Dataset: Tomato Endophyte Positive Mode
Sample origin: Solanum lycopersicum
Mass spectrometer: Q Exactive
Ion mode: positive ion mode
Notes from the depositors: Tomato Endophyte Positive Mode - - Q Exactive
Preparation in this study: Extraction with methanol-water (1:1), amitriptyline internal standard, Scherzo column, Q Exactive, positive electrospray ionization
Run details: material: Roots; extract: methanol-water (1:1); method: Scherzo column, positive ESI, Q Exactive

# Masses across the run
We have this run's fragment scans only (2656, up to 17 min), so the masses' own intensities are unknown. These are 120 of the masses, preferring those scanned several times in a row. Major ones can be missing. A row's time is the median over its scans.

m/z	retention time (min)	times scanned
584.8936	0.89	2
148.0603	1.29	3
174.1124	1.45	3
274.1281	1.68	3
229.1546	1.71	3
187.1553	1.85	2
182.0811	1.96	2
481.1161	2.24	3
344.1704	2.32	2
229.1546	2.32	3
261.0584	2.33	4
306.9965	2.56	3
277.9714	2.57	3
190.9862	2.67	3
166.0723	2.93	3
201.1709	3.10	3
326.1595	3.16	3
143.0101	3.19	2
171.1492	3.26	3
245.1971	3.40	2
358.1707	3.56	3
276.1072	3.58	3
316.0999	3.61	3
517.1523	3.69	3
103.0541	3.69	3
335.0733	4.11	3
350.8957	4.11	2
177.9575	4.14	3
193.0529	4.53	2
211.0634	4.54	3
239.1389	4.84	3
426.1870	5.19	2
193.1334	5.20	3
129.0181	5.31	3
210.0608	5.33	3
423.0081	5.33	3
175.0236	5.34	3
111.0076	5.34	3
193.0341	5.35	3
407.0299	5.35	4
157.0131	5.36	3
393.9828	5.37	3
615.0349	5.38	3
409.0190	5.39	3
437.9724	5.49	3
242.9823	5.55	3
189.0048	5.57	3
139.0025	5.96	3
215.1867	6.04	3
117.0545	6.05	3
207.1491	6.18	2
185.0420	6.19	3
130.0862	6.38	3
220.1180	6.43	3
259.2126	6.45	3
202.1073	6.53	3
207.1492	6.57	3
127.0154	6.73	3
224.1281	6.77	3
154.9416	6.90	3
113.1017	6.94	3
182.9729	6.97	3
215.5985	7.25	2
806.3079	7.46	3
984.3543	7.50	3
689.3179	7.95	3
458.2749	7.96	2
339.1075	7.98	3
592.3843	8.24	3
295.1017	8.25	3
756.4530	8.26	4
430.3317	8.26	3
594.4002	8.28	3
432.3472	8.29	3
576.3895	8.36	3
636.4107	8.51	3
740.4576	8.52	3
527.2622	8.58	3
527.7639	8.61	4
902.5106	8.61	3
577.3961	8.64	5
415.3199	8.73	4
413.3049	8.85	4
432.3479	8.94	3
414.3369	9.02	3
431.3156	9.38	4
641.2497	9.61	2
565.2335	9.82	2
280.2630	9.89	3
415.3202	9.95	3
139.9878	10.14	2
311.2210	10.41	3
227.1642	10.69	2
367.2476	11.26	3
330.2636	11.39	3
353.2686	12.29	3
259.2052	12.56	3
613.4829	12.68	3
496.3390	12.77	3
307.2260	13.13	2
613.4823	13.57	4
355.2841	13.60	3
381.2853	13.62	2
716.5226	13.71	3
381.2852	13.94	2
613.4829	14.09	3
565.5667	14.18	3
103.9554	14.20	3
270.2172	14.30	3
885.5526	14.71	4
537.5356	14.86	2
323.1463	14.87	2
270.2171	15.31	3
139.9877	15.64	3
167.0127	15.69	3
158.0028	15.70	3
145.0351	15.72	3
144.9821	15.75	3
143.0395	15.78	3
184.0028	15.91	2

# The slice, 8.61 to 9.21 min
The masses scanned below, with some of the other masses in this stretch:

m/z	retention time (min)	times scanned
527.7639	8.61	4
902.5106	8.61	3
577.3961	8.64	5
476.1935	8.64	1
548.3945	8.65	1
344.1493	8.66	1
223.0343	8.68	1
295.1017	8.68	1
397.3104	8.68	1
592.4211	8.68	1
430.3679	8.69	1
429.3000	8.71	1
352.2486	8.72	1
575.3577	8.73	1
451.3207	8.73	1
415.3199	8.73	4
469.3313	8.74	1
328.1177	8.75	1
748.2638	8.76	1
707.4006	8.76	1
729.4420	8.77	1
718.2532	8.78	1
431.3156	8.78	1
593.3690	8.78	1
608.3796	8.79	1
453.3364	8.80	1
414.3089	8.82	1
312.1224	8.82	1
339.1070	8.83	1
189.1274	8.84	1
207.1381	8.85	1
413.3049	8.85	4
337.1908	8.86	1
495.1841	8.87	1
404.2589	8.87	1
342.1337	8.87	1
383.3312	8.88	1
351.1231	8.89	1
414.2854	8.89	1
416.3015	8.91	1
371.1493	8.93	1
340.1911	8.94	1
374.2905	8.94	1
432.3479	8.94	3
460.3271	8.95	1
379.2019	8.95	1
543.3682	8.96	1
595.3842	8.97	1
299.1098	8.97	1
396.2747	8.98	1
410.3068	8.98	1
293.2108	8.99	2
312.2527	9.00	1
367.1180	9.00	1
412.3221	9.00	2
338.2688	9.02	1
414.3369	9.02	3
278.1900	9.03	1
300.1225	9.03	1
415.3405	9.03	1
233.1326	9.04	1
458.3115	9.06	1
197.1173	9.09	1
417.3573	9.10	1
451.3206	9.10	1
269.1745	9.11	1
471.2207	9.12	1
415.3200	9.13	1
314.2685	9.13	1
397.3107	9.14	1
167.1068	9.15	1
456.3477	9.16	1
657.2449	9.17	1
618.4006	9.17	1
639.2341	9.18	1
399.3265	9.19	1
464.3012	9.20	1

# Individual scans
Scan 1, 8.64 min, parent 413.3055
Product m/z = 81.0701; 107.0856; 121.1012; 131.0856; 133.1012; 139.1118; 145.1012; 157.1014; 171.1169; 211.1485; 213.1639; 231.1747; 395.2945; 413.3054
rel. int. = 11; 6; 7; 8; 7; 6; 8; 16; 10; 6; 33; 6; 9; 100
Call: The ion is C27H41O3+.
Annotated peaks: 81.0701 = C6H9+ | 107.0856 = C8H11+ | 121.1012 = C9H13+ | 131.0856 = C10H11+ | 133.1012 = C10H13+ | 139.1118 = C9H15O+ | 145.1012 = C11H13+ | 157.1014 = C12H13+ | 171.1169 = C13H15+ | 211.1485 = C16H19+ | 213.1639 = C16H21+ | 231.1747 = C16H23O+ (C11H18O2 lost) | 395.2945 = C27H39O2+ (H2O lost) | 413.3054 = C27H41O3+ (precursor)

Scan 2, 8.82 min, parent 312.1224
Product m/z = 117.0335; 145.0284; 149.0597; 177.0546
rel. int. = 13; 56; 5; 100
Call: The ion is C18H18NO4+.
Annotated peaks: 117.0335 = C8H5O+ (C10H13NO3 lost) | 145.0284 = C9H5O2+ (C9H13NO2 lost) | 149.0597 = C9H9O2+ (C9H9NO2 lost) | 177.0546 = C10H9O3+ (C8H9NO lost)

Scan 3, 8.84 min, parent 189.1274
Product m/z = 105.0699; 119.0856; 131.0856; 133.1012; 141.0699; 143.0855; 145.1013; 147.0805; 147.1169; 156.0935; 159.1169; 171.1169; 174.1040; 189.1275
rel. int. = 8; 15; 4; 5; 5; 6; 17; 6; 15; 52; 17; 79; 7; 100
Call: The ion is C13H17O+.
Annotated peaks: 105.0699 = C8H9+ (C5H8O lost) | 119.0856 = C9H11+ (C4H6O lost) | 131.0856 = C10H11+ (C3H6O lost) | 133.1012 = C10H13+ (C3H4O lost) | 141.0699 = C11H9+ | 143.0855 = C11H11+ (C2H6O lost) | 145.1013 = C11H13+ (C2H4O lost) | 147.0805 = C10H11O+ (C3H6 lost) | 147.1169 = C11H15+ (C2H2O lost) | 156.0935 = C12H12+• | 159.1169 = C12H15+ (CH2O lost) | 171.1169 = C13H15+ (H2O lost) | 189.1275 = C13H17O+ (precursor)

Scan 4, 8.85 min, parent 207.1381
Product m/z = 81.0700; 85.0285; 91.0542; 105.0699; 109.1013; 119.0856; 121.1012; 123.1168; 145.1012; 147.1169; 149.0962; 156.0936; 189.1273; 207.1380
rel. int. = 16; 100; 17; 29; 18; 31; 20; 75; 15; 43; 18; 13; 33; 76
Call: The ion is C13H19O2+.
Annotated peaks: 81.0700 = C6H9+ (C7H10O2 lost) | 85.0285 = C4H5O2+ (C9H14 lost) | 91.0542 = C7H7+ (C6H12O2 lost) | 105.0699 = C8H9+ (C5H10O2 lost) | 109.1013 = C8H13+ (C5H6O2 lost) | 119.0856 = C9H11+ (C4H8O2 lost) | 121.1012 = C9H13+ (C4H6O2 lost) | 123.1168 = C9H15+ (C4H4O2 lost) | 145.1012 = C11H13+ (C2H6O2 lost) | 147.1169 = C11H15+ (C2H4O2 lost) | 149.0962 = C10H13O+ (C3H6O lost) | 156.0936 = C12H12+• | 189.1273 = C13H17O+ (H2O lost) | 207.1380 = C13H19O2+ (precursor)

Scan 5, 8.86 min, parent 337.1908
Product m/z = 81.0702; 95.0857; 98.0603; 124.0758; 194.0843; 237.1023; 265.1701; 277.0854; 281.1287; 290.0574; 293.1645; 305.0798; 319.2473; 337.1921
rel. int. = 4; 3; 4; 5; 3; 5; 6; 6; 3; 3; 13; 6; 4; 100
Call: Tentative composition C21H25N2O2+.
Annotated peaks: 81.0702 = C6H9+ | 95.0857 = C7H11+ | 98.0603 = C5H8NO+ | 124.0758 = C7H10NO+ | 194.0843 = C13H10N2+• | 237.1023 = C15H13N2O+ (C6H12O lost) | 265.1701 = C18H21N2+ (C3H4O2 lost) | 281.1287 = C17H17N2O2+ (C4H8 lost) | 293.1645 = C19H21N2O+ (C2H4O lost) | 337.1921 = C21H25N2O2+ (precursor)

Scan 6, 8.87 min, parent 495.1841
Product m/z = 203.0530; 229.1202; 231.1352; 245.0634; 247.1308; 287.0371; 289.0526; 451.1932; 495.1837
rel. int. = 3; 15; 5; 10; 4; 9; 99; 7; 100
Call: Ion C22H32NaO11+, likely [M+Na]+ of C22H32O11; structure open. Likely class: Prenol lipids.
Annotated peaks: 229.1202 = C13H18NaO2+ | 231.1352 = C13H20NaO2+ | 245.0634 = C8H14NaO7+ | 247.1308 = C13H20NaO3+ | 287.0371 = C9H12NaO9+ | 289.0526 = C9H14NaO9+ | 451.1932 = C21H32NaO9+ (CO2 lost) | 495.1837 = C22H32NaO11+ (precursor)

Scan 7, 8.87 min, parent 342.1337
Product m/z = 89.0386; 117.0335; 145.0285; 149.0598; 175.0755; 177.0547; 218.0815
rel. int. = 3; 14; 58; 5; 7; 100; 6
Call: The ion is C19H20NO5+.
Annotated peaks: 117.0335 = C8H5O+ | 145.0285 = C9H5O2+ (C10H15NO3 lost) | 149.0598 = C9H9O2+ (C10H11NO3 lost) | 175.0755 = C11H11O2+ (C8H9NO3 lost) | 177.0547 = C10H9O3+ (C9H11NO2 lost) | 218.0815 = C12H12NO3+ (C7H8O2 lost)

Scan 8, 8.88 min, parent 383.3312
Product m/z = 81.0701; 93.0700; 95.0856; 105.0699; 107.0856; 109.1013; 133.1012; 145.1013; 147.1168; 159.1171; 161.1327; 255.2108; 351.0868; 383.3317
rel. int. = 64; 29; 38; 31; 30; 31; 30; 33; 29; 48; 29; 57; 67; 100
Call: The ion is C27H43O+. Likely class: Steroids and steroid derivatives.
Annotated peaks: 81.0701 = C6H9+ | 93.0700 = C7H9+ | 95.0856 = C7H11+ | 105.0699 = C8H9+ | 107.0856 = C8H11+ | 109.1013 = C8H13+ | 133.1012 = C10H13+ | 145.1013 = C11H13+ | 147.1168 = C11H15+ | 159.1171 = C12H15+ | 161.1327 = C12H17+ | 255.2108 = C19H27+ (C8H16O lost) | 383.3317 = C27H43O+ (precursor)

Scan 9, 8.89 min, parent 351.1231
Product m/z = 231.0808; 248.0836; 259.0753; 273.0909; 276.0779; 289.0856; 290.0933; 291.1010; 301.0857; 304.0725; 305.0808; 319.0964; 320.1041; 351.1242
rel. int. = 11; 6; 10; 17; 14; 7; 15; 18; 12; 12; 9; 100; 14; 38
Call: The ion is C21H19O5+.
Annotated peaks: 231.0808 = C17H11O+ (C4H8O4 lost) | 259.0753 = C18H11O2+ (C3H8O3 lost) | 273.0909 = C19H13O2+ (C2H6O3 lost) | 276.0779 = C18H12O3+• | 289.0856 = C19H13O3+ (C2H6O2 lost) | 290.0933 = C19H14O3+• | 291.1010 = C19H15O3+ (C2H4O2 lost) | 301.0857 = C20H13O3+ | 304.0725 = C19H12O4+• | 305.0808 = C19H13O4+ (C2H6O lost) | 319.0964 = C20H15O4+ (CH4O lost) | 320.1041 = C20H16O4+• | 351.1242 = C21H19O5+ (precursor)

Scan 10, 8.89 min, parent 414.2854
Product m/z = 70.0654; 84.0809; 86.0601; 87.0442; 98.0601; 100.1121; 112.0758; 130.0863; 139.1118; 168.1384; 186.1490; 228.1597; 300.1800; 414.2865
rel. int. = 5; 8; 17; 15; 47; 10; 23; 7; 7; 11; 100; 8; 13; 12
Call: Tentative composition C22H40NO6+.
Annotated peaks: 70.0654 = C4H8N+ | 84.0809 = C5H10N+ | 86.0601 = C4H8NO+ | 87.0442 = C4H7O2+ | 98.0601 = C5H8NO+ | 100.1121 = C6H14N+ | 112.0758 = C6H10NO+ | 130.0863 = C6H12NO2+ | 139.1118 = C9H15O+ | 168.1384 = C10H18NO+ | 186.1490 = C10H20NO2+ | 228.1597 = C12H22NO3+ (C10H18O3 lost) | 300.1800 = C15H26NO5+ (C7H14O lost) | 414.2865 = C22H40NO6+ (precursor)

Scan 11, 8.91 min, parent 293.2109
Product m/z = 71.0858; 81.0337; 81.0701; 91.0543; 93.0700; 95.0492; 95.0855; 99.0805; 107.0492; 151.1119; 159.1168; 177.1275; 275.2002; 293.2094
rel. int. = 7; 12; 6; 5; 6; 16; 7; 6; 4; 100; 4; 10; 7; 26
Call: The ion is C18H29O3+.
Annotated peaks: 71.0858 = C5H11+ | 81.0337 = C5H5O+ | 81.0701 = C6H9+ | 91.0543 = C7H7+ | 93.0700 = C7H9+ | 95.0492 = C6H7O+ (C12H22O2 lost) | 95.0855 = C7H11+ (C11H18O3 lost) | 99.0805 = C6H11O+ (C12H18O2 lost) | 107.0492 = C7H7O+ (C11H22O2 lost) | 151.1119 = C10H15O+ (C8H14O2 lost) | 159.1168 = C12H15+ (C6H14O3 lost) | 177.1275 = C12H17O+ (C6H12O2 lost) | 275.2002 = C18H27O2+ (H2O lost) | 293.2094 = C18H29O3+ (precursor)

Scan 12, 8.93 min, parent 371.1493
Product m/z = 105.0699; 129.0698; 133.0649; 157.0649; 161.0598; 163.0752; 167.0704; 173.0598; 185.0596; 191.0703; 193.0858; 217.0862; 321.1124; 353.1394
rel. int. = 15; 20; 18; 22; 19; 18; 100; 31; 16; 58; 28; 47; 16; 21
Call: The ion is C21H23O6+.
Annotated peaks: 105.0699 = C8H9+ | 129.0698 = C10H9+ | 133.0649 = C9H9O+ | 157.0649 = C11H9O+ | 161.0598 = C10H9O2+ | 163.0752 = C10H11O2+ | 167.0704 = C9H11O3+ | 173.0598 = C11H9O2+ (C10H14O4 lost) | 185.0596 = C12H9O2+ (C9H14O4 lost) | 191.0703 = C11H11O3+ (C10H12O3 lost) | 193.0858 = C11H13O3+ (C10H10O3 lost) | 217.0862 = C13H13O3+ (C8H10O3 lost) | 321.1124 = C20H17O4+ | 353.1394 = C21H21O5+ (H2O lost)

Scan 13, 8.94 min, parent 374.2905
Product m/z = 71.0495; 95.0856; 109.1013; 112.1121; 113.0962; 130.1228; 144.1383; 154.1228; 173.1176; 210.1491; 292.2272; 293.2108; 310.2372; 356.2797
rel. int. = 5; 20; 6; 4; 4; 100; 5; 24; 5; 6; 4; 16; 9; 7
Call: Ion C20H40NO5+, likely [M+H]+ of C20H39NO5; structure open.
Annotated peaks: 71.0495 = C4H7O+ | 95.0856 = C7H11+ | 109.1013 = C8H13+ | 112.1121 = C7H14N+ | 113.0962 = C7H13O+ | 130.1228 = C7H16NO+ | 144.1383 = C8H18NO+ | 154.1228 = C9H16NO+ | 173.1176 = C9H17O3+ | 292.2272 = C18H30NO2+ | 293.2108 = C18H29O3+ | 310.2372 = C18H32NO3+ | 356.2797 = C20H38NO4+ (H2O lost)

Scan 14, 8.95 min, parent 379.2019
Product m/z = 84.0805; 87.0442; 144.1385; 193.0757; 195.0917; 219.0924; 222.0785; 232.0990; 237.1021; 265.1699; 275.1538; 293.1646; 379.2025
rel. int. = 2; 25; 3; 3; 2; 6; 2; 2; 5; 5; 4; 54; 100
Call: Ion C23H27N2O3+, likely [M+H]+ of C23H26N2O3; structure open.
Annotated peaks: 87.0442 = C4H7O2+ | 144.1385 = C8H18NO+ | 193.0757 = C13H9N2+ (C10H18O3 lost) | 219.0924 = C15H11N2+ (C8H16O3 lost) | 237.1021 = C15H13N2O+ (C8H14O2 lost) | 265.1699 = C18H21N2+ (C5H6O3 lost) | 275.1538 = C19H19N2+ (C4H8O3 lost) | 293.1646 = C19H21N2O+ (C4H6O2 lost) | 379.2025 = C23H27N2O3+ (precursor)

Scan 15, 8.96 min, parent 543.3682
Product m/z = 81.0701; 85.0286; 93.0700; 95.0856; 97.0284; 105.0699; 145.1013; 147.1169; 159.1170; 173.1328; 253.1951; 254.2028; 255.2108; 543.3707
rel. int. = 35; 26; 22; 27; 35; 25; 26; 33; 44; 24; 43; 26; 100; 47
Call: Tentative composition C33H51O6+.
Annotated peaks: 81.0701 = C6H9+ | 85.0286 = C4H5O2+ | 93.0700 = C7H9+ | 95.0856 = C7H11+ | 97.0284 = C5H5O2+ | 105.0699 = C8H9+ | 145.1013 = C11H13+ | 147.1169 = C11H15+ | 159.1170 = C12H15+ | 173.1328 = C13H17+ | 253.1951 = C19H25+ | 254.2028 = C19H26+• | 255.2108 = C19H27+ | 543.3707 = C33H51O6+ (precursor)

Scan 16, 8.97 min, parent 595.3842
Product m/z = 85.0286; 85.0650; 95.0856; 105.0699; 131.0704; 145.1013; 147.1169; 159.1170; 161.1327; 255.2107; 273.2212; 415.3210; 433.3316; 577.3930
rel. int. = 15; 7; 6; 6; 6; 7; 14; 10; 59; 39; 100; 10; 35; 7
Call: Ion C33H55O9+, likely [M+H]+ of C33H54O9; structure open. Likely class: Steroids and steroid derivatives.
Annotated peaks: 85.0286 = C4H5O2+ | 85.0650 = C5H9O+ | 95.0856 = C7H11+ | 105.0699 = C8H9+ | 131.0704 = C6H11O3+ | 145.1013 = C11H13+ | 147.1169 = C11H15+ | 159.1170 = C12H15+ | 161.1327 = C12H17+ | 255.2107 = C19H27+ | 273.2212 = C19H29O+ | 415.3210 = C27H43O3+ (C6H12O6 lost) | 433.3316 = C27H45O4+ (C6H10O5 lost)

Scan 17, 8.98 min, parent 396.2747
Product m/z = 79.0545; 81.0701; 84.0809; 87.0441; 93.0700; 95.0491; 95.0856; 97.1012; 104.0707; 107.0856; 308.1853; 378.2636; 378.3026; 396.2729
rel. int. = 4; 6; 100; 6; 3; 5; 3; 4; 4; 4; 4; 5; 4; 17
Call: Tentative composition C22H38NO5+.
Annotated peaks: 79.0545 = C6H7+ | 81.0701 = C6H9+ | 84.0809 = C5H10N+ | 87.0441 = C4H7O2+ | 95.0491 = C6H7O+ | 378.2636 = C22H36NO4+ (H2O lost) | 396.2729 = C22H38NO5+ (precursor)

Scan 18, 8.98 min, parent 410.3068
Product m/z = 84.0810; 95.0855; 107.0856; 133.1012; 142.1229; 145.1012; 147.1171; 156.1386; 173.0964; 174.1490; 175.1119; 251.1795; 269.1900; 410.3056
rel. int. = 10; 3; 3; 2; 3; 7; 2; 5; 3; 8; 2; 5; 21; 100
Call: Fragments with one fitting formula: 174.1490 C9H20NO2+, 156.1386 C9H18NO+, 147.1171 C11H15+, 145.1012 C11H13+, 142.1229 C8H16NO+, 133.1012 C10H13+, 107.0856 C8H11+, 95.0855 C7H11+, 84.0810 C5H10N+. Ranked ion formulas (unconfirmed): C27H40NO2+, score 0.45.

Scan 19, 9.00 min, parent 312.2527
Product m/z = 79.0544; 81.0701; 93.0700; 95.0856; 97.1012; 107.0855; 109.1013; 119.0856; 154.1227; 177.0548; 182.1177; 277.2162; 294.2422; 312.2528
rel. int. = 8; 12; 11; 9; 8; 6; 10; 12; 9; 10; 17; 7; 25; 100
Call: The ion is C18H34NO3+.
Annotated peaks: 79.0544 = C6H7+ | 81.0701 = C6H9+ | 93.0700 = C7H9+ | 95.0856 = C7H11+ | 97.1012 = C7H13+ | 107.0855 = C8H11+ | 109.1013 = C8H13+ | 119.0856 = C9H11+ | 154.1227 = C9H16NO+ (C9H18O2 lost) | 182.1177 = C10H16NO2+ (C8H18O lost) | 277.2162 = C18H29O2+ (H2O + NH3 lost) | 294.2422 = C18H32NO2+ (H2O lost) | 312.2528 = C18H34NO3+ (precursor)

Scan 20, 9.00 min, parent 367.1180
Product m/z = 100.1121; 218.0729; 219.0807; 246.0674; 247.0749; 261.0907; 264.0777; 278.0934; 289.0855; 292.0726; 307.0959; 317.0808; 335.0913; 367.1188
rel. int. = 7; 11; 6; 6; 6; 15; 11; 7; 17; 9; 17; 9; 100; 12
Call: Ion C21H19O6+, likely [M+H]+ of C21H18O6; structure open.
Annotated peaks: 218.0729 = C16H10O+• | 219.0807 = C16H11O+ (C5H8O5 lost) | 247.0749 = C17H11O2+ (C4H8O4 lost) | 261.0907 = C18H13O2+ (C3H6O4 lost) | 264.0777 = C17H12O3+• | 289.0855 = C19H13O3+ (C2H6O3 lost) | 307.0959 = C19H15O4+ (C2H4O2 lost) | 317.0808 = C20H13O4+ | 335.0913 = C20H15O5+ (CH4O lost) | 367.1188 = C21H19O6+ (precursor)

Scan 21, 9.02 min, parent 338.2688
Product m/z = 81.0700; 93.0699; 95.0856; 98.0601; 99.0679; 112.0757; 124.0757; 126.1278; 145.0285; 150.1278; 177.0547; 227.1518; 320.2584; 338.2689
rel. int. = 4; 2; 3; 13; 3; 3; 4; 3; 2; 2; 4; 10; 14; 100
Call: The ion is C20H36NO3+.
Annotated peaks: 81.0700 = C6H9+ | 93.0699 = C7H9+ | 95.0856 = C7H11+ | 98.0601 = C5H8NO+ | 112.0757 = C6H10NO+ | 124.0757 = C7H10NO+ | 126.1278 = C8H16N+ | 150.1278 = C10H16N+ (C10H20O3 lost) | 320.2584 = C20H34NO2+ (H2O lost) | 338.2689 = C20H36NO3+ (precursor)

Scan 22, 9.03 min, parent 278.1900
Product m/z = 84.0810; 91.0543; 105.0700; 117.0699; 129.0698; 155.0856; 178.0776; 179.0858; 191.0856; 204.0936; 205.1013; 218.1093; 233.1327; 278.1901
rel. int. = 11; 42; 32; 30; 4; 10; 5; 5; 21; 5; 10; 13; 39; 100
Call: Level 2: Amitriptyline | C20H23N | [M+H]+ | CN(C)CCC=C1c2ccccc2CCc2ccccc21 A positional isomer or stereoisomer could give the same spectrum. (Dibenzocycloheptenes).
Annotated peaks: 84.0810 = C5H10N+ (C15H14 lost) | 91.0543 = C7H7+ benzyl/tropylium | 105.0700 = C8H9+ (C12H15N lost) | 117.0699 = C9H9+ (C11H15N lost) | 129.0698 = C10H9+ (C10H15N lost) | 155.0856 = C12H11+ (C8H13N lost) | 178.0776 = C14H10+• | 179.0858 = C14H11+ (C6H13N lost) | 191.0856 = C15H11+ (C5H13N lost) | 204.0936 = C16H12+• | 205.1013 = C16H13+ (*C=C1c2ccccc2CCc2ccccc21) | 218.1093 = C17H14+• | 233.1327 = C18H17+ (C2H7N lost) | 278.1901 = C20H24N+ (precursor)

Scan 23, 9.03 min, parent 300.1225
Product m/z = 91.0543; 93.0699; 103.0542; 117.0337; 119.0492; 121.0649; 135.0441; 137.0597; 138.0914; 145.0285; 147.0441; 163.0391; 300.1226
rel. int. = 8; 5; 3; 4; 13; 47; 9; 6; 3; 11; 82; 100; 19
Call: Tentative: n-trans-caffeoyltyramine (C17H17NO4, [M+H]+), O=C(C=Cc1ccc(O)c(O)c1)NCCc1ccc(O)cc1, or a close isomer. Class: Phenylpropanoids and polyketides > Cinnamic acids and derivatives.
Annotated peaks: 91.0543 = C7H7+ | 93.0699 = C7H9+ | 103.0542 = C8H7+ (C9H11NO4 lost) | 117.0337 = C8H5O+ (C9H13NO3 lost) | 121.0649 = C8H9O+ (C9H9NO3 lost) | 135.0441 = C8H7O2+ (C9H11NO2 lost) | 138.0914 = C8H12NO+ (C9H6O3 lost) | 145.0285 = C9H5O2+ (C8H13NO2 lost) | 163.0391 = C9H7O3+ (C8H11NO lost) | 300.1226 = C17H18NO4+ (precursor)

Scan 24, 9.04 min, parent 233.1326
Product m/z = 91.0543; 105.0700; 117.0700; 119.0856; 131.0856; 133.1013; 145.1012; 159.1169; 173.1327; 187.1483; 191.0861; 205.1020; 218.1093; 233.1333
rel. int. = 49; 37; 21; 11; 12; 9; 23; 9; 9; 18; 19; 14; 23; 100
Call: The ion is C18H17+.
Annotated peaks: 91.0543 = C7H7+ (C11H10 lost) | 105.0700 = C8H9+ (C10H8 lost) | 117.0700 = C9H9+ (C9H8 lost) | 119.0856 = C9H11+ (C9H6 lost) | 131.0856 = C10H11+ (C8H6 lost) | 133.1013 = C10H13+ (C8H4 lost) | 145.1012 = C11H13+ (C7H4 lost) | 191.0861 = C15H11+ (C3H6 lost) | 205.1020 = C16H13+ (C2H4 lost) | 218.1093 = C17H14+• | 233.1333 = C18H17+ (precursor)

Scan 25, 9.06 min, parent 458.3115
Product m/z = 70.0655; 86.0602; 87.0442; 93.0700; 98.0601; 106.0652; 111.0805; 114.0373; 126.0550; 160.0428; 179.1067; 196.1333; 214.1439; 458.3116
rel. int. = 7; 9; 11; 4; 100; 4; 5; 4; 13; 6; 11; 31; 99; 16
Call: Tentative composition C24H44NO7+. This scan alone may not settle the call.
Annotated peaks: 70.0655 = C4H8N+ | 86.0602 = C4H8NO+ | 87.0442 = C4H7O2+ | 98.0601 = C5H8NO+ | 111.0805 = C7H11O+ | 126.0550 = C6H8NO2+ | 179.1067 = C11H15O2+ | 196.1333 = C11H18NO2+ | 214.1439 = C11H20NO3+ | 458.3116 = C24H44NO7+ (precursor)

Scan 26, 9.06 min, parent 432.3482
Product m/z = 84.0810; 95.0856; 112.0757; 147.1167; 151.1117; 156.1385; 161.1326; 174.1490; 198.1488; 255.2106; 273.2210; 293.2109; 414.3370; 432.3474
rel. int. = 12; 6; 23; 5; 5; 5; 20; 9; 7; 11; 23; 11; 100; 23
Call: Ion C27H46NO3+, likely [M+H]+ of C27H45NO3; structure open. Likely class: Steroids and steroid derivatives.
Chance of each structure for C27H45NO3 [M+H]+: CC1CNC2(OC3CC4C5CCC6CC(O)CCC6(C)C5CCC4(C)C3C2C)C(O)C1 10% | something else 90%
Annotated peaks: 84.0810 = C5H10N+ | 95.0856 = C7H11+ | 112.0757 = C6H10NO+ | 147.1167 = C11H15+ | 151.1117 = C10H15O+ | 156.1385 = C9H18NO+ | 161.1326 = C12H17+ | 174.1490 = C9H20NO2+ | 198.1488 = C11H20NO2+ | 255.2106 = C19H27+ (C8H19NO3 lost) | 273.2210 = C19H29O+ (C8H17NO2 lost) | 293.2109 = C18H29O3+ (C9H17N lost) | 414.3370 = C27H44NO2+ (H2O lost) | 432.3474 = C27H46NO3+ (precursor)

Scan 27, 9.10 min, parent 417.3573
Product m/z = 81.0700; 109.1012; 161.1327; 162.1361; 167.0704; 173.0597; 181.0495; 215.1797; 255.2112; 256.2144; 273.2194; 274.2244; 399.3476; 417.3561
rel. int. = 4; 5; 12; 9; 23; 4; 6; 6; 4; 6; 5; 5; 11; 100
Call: Ion C24H49O5+; neutral C24H48O5, RDBE 1; structure open.
Annotated peaks: 81.0700 = C6H9+ | 109.1012 = C8H13+ | 161.1327 = C12H17+ | 215.1797 = C16H23+ | 399.3476 = C24H47O4+ (H2O lost) | 417.3561 = C24H49O5+ (precursor)

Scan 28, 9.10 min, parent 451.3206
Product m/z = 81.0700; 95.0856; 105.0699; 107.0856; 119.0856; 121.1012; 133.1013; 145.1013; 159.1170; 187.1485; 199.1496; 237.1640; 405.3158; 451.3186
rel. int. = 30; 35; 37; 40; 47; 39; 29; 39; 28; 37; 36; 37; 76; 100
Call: The ion is C30H43O3+.
Annotated peaks: 81.0700 = C6H9+ | 95.0856 = C7H11+ | 105.0699 = C8H9+ | 107.0856 = C8H11+ | 119.0856 = C9H11+ | 121.1012 = C9H13+ | 133.1013 = C10H13+ | 145.1013 = C11H13+ | 159.1170 = C12H15+ | 187.1485 = C14H19+ | 237.1640 = C18H21+ | 405.3158 = C29H41O+ (CH2O2 lost) | 451.3186 = C30H43O3+ (precursor)

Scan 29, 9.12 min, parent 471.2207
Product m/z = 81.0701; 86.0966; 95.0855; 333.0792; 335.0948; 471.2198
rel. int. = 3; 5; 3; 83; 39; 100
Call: Ion C21H36NaO10+, likely [M+Na]+ of C21H36O10; structure open.
Chance of each structure for C21H36O10 [M+Na]+: CC(C)=CCCC(C)=CCOC1OC(COC2OC(CO)C(O)C2O)C(O)C(O)C1O 9% | Linalyl beta-vicianoside, C=CC(C)(CCC=C(C)C)OC1OC(COC2OCC(O)C(O)C2O)C(O)C(O)C1O 6% | C=CC(C)(CCC=C(C)C)OC1OC(COC2OC(CO)C(O)C2O)C(O)C(O)C1O 5% | C=CC(C)(CCC=C(C)C)OC1OC(COC2OCC(O)(CO)C2O)C(O)C(O)C1O 4% | something else 76%
Annotated peaks: 333.0792 = C11H18NaO10+ (C10H18 lost) | 335.0948 = C11H20NaO10+ (C10H16 lost) | 471.2198 = C21H36NaO10+ (precursor)

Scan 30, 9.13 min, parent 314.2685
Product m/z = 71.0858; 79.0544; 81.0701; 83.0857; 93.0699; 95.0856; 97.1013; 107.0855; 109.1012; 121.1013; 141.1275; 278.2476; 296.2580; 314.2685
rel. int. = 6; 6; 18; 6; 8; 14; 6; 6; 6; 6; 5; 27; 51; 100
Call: The ion is C18H36NO3+.
Annotated peaks: 71.0858 = C5H11+ | 79.0544 = C6H7+ | 81.0701 = C6H9+ | 83.0857 = C6H11+ | 93.0699 = C7H9+ | 95.0856 = C7H11+ | 97.1013 = C7H13+ | 107.0855 = C8H11+ | 109.1012 = C8H13+ | 121.1013 = C9H13+ | 141.1275 = C9H17O+ (C9H19NO2 lost) | 278.2476 = C18H32NO+ (2 H2O lost) | 296.2580 = C18H34NO2+ (H2O lost) | 314.2685 = C18H36NO3+ (precursor)

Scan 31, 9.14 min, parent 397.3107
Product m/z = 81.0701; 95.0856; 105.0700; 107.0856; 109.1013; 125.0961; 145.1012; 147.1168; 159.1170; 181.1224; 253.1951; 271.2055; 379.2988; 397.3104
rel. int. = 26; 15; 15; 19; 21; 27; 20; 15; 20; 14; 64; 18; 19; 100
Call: Formula only (level 4): ion C27H41O2+; adduct uncertain.
Annotated peaks: 81.0701 = C6H9+ | 95.0856 = C7H11+ | 105.0700 = C8H9+ | 107.0856 = C8H11+ | 109.1013 = C8H13+ | 125.0961 = C8H13O+ | 145.1012 = C11H13+ | 147.1168 = C11H15+ | 159.1170 = C12H15+ | 181.1224 = C11H17O2+ | 253.1951 = C19H25+ (C8H16O2 lost) | 271.2055 = C19H27O+ (C8H14O lost) | 379.2988 = C27H39O+ (H2O lost) | 397.3104 = C27H41O2+ (precursor)

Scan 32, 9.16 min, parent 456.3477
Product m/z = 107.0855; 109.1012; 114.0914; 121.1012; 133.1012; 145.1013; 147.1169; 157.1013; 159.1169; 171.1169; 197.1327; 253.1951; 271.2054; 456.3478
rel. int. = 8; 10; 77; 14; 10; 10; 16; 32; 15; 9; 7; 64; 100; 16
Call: Tentative: N-Acetylsolasodine (C29H45NO3, [M+H]+), CC(=O)N1CC(C)CCC12OC1CC3C4CC=C5CC(O)CCC5(C)C4CCC3(C)C1C2C, or a close isomer. Class: Lipids and lipid-like molecules > Steroids and steroid derivatives.
Annotated peaks: 107.0855 = C8H11+ | 109.1012 = C8H13+ | 114.0914 = C6H12NO+ | 145.1013 = C11H13+ | 157.1013 = C12H13+ | 159.1169 = C12H15+ | 171.1169 = C13H15+ | 253.1951 = C19H25+ | 271.2054 = C19H27O+ (C10H19NO2 lost) | 456.3478 = C29H46NO3+ (precursor)

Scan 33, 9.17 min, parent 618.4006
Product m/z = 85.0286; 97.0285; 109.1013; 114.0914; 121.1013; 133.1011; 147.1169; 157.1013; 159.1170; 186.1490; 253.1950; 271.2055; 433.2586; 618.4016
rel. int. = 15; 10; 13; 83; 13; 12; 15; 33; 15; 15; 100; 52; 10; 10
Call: Ion C35H56NO8+, likely [M+H]+ of C35H55NO8; structure open. Likely class: Steroids and steroid derivatives.
Chance of each structure for C35H55NO8 [M+H]+: CC(=O)N1CC(C)CCC12OC1CC3C4CC=C5CC(OC6OC(CO)C(O)C(O)C6O)CCC5(C)C4CCC3(C)C1C2C (in silico) 21% | something else 79%
Annotated peaks: 85.0286 = C4H5O2+ | 97.0285 = C5H5O2+ | 109.1013 = C8H13+ | 114.0914 = C6H12NO+ | 121.1013 = C9H13+ | 133.1011 = C10H13+ | 147.1169 = C11H15+ | 157.1013 = C12H13+ | 159.1170 = C12H15+ | 186.1490 = C10H20NO2+ | 253.1950 = C19H25+ | 271.2055 = C19H27O+ | 433.2586 = C25H37O6+ (C10H19NO2 lost) | 618.4016 = C35H56NO8+ (precursor)

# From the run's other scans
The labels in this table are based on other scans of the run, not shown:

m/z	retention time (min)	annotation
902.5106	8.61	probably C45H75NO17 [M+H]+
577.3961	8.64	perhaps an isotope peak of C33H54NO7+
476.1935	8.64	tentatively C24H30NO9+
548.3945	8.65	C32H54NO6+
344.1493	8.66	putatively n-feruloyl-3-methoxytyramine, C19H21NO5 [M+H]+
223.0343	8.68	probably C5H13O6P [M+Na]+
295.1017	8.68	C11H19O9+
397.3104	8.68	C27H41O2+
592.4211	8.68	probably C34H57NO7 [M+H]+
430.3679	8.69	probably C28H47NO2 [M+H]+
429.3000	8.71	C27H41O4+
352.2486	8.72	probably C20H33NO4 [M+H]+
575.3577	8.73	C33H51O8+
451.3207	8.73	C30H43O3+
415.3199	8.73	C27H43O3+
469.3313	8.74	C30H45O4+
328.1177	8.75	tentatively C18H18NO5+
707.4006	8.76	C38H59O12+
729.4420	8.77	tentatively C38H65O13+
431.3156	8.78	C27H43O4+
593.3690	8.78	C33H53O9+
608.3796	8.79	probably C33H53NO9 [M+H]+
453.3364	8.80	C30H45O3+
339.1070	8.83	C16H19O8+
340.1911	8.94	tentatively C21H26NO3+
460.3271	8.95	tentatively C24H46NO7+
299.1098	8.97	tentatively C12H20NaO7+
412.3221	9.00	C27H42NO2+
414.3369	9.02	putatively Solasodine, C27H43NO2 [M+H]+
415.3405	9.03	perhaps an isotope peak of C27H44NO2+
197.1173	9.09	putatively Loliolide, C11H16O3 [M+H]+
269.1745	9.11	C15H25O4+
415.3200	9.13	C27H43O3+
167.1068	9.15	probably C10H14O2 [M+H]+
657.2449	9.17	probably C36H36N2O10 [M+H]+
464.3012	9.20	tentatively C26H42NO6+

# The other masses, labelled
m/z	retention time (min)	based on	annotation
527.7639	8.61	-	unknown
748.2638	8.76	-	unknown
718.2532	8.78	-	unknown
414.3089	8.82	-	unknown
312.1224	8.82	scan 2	C18H18NO4+
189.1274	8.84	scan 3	C13H17O+
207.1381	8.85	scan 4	C13H19O2+
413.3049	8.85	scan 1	C27H41O3+
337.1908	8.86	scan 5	tentatively C21H25N2O2+
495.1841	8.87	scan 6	probably C22H32O11 [M+Na]+
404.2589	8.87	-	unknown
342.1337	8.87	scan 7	C19H20NO5+
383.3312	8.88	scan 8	C27H43O+
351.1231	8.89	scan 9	C21H19O5+
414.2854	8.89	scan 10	tentatively C22H40NO6+
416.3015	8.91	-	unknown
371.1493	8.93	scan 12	C21H23O6+
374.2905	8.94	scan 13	probably C20H39NO5 [M+H]+
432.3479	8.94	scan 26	probably C27H45NO3 [M+H]+
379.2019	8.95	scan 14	probably C23H26N2O3 [M+H]+
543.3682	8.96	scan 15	tentatively C33H51O6+
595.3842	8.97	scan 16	probably C33H54O9 [M+H]+
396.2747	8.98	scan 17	tentatively C22H38NO5+
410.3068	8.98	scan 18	unknown
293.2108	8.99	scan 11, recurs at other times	C18H29O3+ (perhaps background, or a peak's tail)
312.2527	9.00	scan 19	C18H34NO3+
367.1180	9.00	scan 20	probably C21H18O6 [M+H]+
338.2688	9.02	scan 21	C20H36NO3+
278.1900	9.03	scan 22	putatively Amitriptyline, C20H23N [M+H]+
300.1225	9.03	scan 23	tentatively n-trans-caffeoyltyramine or an isomer, C17H17NO4 [M+H]+
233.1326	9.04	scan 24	C18H17+
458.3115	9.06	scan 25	tentatively C24H44NO7+
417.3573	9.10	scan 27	C24H49O5+
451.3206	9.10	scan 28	C30H43O3+
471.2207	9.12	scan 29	probably C21H36O10 [M+Na]+
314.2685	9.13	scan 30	C18H36NO3+
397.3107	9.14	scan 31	C27H41O2+
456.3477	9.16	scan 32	tentatively N-Acetylsolasodine or an isomer, C29H45NO3 [M+H]+
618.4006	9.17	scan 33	probably C35H55NO8 [M+H]+
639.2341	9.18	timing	probably [M+H-H2O]+ of the molecule that gives 657.2449 (C36H36N2O10)
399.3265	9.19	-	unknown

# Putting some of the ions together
- At 9.17 min, 2 masses probably come from one molecule, C36H36N2O10: 657.2449 [M+H]+ and 639.2341 [M+H-H2O]+.